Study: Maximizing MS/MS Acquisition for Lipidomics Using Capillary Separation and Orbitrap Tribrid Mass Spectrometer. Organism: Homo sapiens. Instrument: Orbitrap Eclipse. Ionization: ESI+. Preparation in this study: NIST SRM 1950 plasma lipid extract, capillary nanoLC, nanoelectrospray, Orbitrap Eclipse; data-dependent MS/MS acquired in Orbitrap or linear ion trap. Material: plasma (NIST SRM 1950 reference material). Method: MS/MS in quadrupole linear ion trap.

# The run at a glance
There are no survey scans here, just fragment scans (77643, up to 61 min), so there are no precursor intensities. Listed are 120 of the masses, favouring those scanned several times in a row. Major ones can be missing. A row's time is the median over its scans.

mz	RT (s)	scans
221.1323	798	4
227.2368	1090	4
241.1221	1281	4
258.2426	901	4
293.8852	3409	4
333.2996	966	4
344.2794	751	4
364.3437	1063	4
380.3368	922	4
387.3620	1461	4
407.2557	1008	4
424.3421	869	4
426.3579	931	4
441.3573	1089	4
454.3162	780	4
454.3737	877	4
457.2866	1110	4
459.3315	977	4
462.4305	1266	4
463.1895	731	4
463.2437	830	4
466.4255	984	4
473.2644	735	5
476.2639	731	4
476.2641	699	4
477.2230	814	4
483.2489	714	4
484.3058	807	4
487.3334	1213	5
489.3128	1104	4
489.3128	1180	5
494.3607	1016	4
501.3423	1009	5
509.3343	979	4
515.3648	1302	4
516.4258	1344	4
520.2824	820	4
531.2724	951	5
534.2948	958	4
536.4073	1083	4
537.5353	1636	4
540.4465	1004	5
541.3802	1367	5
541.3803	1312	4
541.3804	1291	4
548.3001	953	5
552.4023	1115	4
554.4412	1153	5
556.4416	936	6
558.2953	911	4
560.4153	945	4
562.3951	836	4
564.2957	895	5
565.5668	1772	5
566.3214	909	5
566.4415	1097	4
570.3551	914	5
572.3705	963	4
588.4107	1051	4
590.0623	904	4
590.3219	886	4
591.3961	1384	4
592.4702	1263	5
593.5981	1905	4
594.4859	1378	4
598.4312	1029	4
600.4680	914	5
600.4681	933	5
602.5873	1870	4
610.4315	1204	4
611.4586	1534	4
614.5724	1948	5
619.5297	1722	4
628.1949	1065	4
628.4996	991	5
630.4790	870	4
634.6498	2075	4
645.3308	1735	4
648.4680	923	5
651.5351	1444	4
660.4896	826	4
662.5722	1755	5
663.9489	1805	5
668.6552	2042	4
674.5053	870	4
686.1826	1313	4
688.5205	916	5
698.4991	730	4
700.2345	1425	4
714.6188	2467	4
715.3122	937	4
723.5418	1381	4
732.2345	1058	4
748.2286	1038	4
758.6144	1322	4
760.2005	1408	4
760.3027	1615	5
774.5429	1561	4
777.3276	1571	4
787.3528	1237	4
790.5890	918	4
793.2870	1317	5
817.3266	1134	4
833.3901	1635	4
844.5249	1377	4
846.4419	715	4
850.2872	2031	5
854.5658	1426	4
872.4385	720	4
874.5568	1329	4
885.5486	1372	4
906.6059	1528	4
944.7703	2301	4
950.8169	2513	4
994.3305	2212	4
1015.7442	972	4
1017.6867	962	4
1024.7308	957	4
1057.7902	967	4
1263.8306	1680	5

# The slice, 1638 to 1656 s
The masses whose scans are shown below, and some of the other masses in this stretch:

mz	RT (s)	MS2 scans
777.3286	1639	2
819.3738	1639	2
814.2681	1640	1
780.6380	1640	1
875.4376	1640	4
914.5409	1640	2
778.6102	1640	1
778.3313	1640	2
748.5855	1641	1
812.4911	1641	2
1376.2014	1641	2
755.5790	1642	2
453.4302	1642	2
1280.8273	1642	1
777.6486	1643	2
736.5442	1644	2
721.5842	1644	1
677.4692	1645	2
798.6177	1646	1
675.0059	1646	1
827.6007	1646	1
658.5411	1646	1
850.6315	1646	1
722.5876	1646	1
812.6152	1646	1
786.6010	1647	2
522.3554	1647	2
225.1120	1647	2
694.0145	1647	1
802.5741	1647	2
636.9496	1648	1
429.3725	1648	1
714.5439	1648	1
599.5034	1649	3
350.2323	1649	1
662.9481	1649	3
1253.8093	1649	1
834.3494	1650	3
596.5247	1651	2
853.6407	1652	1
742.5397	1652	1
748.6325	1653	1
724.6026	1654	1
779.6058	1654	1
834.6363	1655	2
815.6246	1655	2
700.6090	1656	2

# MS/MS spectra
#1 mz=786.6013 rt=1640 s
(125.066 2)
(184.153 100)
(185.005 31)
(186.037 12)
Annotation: Best ion formula, uncertain: C44H85NO8P+. Some main peaks are unassigned, so the spectrum may be mixed.

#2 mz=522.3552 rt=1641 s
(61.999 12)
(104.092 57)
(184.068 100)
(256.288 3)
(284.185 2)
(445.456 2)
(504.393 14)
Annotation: Best ion formula, uncertain: C26H53NO7P+.

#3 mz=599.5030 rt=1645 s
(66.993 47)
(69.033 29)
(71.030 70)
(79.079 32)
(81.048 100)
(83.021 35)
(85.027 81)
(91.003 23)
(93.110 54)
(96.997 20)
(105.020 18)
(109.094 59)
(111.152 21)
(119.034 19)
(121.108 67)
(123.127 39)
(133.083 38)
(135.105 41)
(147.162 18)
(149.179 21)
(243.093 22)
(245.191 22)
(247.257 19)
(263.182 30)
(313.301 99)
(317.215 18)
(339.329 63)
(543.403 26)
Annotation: Best ion formula, uncertain: C39H67O4+. This ion alone may not settle the call.

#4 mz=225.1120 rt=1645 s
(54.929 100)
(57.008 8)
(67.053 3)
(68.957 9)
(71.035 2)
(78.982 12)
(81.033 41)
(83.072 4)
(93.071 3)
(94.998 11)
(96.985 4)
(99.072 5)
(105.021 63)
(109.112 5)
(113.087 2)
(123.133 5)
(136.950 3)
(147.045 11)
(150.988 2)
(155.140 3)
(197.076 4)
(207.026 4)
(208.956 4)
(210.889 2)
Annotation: Ion formula C12H17O4+; adduct and structure open. This scan alone may not settle the call.

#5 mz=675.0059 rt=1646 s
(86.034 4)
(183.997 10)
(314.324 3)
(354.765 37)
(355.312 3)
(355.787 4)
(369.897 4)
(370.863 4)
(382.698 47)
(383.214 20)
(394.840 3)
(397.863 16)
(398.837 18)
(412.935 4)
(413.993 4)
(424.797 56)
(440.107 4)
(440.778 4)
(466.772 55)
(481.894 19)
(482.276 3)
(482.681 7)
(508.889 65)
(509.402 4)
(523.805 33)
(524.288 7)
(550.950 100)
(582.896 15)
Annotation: Reads as inorganic or metal-containing ion. (p = 0.65)

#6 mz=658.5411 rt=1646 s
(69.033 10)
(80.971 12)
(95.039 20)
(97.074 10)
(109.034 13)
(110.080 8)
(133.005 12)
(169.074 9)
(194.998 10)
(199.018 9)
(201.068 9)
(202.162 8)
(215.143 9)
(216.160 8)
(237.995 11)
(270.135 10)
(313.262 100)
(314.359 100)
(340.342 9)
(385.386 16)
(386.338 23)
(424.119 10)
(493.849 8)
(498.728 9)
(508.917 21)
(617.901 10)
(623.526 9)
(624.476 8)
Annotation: Ion formula C41H72NO5+; adduct and structure open. This ion alone may not settle the call. Some main peaks are unassigned, so the spectrum may be mixed.

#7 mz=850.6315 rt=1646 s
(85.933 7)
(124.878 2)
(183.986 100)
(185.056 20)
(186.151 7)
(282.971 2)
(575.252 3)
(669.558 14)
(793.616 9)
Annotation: Ion formula C49H89NO8P+; adduct and structure open. This scan alone may not settle the call.

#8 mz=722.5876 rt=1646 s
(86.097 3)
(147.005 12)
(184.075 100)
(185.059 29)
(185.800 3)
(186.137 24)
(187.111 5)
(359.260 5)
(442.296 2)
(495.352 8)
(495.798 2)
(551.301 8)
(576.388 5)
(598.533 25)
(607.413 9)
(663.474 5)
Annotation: Ranked ion formulas (unconfirmed): C50H76NO2+, score 0.27.

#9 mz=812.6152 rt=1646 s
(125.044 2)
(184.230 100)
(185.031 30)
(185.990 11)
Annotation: Best ion formula, uncertain: C46H87NO8P+. This scan alone may not settle the call. Some main peaks are unassigned, so the spectrum may be mixed.

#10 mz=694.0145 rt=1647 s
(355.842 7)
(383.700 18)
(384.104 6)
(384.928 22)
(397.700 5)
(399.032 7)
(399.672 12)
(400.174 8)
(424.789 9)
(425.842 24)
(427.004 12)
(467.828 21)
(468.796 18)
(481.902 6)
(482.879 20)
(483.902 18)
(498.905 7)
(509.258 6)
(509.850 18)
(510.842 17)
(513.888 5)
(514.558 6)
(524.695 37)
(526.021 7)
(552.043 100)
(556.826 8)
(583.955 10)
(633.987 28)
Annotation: Reads as inorganic or metal-containing ion. (p = 0.65)

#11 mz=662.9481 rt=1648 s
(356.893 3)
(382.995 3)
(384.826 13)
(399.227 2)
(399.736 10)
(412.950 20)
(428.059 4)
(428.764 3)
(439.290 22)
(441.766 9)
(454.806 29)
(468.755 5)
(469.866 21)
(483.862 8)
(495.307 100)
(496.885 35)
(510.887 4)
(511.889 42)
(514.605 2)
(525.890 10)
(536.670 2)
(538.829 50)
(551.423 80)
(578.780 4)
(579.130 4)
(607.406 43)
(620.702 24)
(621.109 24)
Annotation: Reads as inorganic or metal-containing ion. (p = 0.65)

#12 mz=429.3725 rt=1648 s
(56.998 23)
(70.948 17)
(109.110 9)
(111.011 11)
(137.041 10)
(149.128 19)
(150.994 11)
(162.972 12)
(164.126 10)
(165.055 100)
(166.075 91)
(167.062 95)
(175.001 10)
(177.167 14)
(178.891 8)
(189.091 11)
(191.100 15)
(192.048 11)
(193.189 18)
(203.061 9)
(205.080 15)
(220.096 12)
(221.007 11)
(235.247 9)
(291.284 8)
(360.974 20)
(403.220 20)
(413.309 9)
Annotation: Ion formula C29H49O2+; adduct and structure open. This scan alone may not settle the call. Some main peaks are unassigned, so the spectrum may be mixed.

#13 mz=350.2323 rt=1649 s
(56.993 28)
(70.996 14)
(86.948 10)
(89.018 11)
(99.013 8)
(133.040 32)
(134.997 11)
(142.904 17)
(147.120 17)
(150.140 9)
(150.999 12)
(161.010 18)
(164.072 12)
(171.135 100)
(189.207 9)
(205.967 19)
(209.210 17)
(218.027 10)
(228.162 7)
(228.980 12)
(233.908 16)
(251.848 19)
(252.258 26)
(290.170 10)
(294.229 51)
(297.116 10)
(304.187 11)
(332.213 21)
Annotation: Best ion formula, uncertain: C20H32NO4+. Some main peaks are unassigned, so the spectrum may be mixed.

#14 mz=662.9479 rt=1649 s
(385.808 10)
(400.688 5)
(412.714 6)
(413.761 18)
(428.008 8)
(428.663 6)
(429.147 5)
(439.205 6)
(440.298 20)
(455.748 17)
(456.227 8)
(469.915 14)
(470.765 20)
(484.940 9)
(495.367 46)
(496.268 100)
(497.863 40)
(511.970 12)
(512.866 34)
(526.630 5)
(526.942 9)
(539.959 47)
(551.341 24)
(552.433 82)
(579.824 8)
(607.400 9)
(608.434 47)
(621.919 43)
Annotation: Reads as inorganic or metal-containing ion. This scan alone may not settle the call. (p = 0.77)

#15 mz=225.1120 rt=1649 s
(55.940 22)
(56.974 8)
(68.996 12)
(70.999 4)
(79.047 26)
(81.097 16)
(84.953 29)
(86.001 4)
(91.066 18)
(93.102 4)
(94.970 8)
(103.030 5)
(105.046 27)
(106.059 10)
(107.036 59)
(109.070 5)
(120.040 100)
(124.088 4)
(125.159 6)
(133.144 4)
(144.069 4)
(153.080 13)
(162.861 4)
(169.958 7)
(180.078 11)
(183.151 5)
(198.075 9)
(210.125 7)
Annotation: Ion formula C12H17O4+; adduct and structure open. This scan alone may not settle the call. Some main peaks are unassigned, so the spectrum may be mixed.

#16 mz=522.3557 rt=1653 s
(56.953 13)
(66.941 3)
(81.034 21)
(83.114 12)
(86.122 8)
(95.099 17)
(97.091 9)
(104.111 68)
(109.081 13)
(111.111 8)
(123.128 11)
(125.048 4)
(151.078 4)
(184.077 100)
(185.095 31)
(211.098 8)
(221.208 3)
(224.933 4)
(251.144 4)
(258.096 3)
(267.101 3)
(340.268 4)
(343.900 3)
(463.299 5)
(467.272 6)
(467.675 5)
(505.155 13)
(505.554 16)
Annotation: Best ion formula, uncertain: C26H53NO7P+. Some main peaks are unassigned, so the spectrum may be mixed.

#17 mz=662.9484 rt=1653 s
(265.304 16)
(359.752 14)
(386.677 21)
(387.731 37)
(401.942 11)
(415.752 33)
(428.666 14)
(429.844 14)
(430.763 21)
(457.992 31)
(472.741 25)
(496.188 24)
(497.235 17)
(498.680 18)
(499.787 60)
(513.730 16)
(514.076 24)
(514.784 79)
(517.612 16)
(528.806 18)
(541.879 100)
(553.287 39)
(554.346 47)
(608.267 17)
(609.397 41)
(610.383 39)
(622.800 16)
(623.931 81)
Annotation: Reads as inorganic or metal-containing ion. (p = 0.65)

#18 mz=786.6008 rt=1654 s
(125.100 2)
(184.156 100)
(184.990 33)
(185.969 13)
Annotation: Best ion formula, uncertain: C44H85NO8P+. Some main peaks are unassigned, so the spectrum may be mixed.

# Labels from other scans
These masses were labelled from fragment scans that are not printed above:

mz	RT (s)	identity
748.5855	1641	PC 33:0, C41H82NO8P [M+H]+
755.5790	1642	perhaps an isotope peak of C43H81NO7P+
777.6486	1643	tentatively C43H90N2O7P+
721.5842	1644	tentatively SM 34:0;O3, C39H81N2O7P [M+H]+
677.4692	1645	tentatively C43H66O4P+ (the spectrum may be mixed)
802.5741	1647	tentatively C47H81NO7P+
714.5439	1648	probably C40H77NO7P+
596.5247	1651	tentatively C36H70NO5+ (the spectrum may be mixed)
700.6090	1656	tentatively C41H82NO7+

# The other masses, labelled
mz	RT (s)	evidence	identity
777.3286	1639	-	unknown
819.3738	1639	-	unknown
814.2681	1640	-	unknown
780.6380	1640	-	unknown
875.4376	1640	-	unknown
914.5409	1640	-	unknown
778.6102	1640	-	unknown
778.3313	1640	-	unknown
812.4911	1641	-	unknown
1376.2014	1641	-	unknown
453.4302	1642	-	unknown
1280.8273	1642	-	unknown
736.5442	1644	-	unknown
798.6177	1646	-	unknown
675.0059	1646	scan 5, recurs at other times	probably an inorganic or metal-containing ion (perhaps background, or a peak's tail)
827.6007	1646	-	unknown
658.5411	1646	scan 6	probably C41H72NO5+ (the spectrum may be mixed)
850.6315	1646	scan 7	probably C49H89NO8P+
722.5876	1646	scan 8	unknown
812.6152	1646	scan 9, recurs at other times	tentatively C46H87NO8P+ (the spectrum may be mixed) (perhaps background, or a peak's tail)
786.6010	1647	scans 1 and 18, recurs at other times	tentatively C44H85NO8P+ (the spectrum may be mixed) (perhaps background, or a peak's tail)
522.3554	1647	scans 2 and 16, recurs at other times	tentatively C26H53NO7P+ (perhaps background, or a peak's tail)
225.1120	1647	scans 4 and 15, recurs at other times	probably C12H17O4+ (perhaps background, or a peak's tail)
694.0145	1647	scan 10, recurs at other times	probably an inorganic or metal-containing ion (perhaps background, or a peak's tail)
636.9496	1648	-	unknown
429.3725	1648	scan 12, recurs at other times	probably C29H49O2+ (the spectrum may be mixed) (perhaps background, or a peak's tail)
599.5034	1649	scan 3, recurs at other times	tentatively C39H67O4+ (perhaps background, or a peak's tail)
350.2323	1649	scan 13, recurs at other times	tentatively C20H32NO4+ (the spectrum may be mixed) (perhaps background, or a peak's tail)
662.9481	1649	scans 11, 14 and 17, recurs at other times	probably an inorganic or metal-containing ion (perhaps background, or a peak's tail)
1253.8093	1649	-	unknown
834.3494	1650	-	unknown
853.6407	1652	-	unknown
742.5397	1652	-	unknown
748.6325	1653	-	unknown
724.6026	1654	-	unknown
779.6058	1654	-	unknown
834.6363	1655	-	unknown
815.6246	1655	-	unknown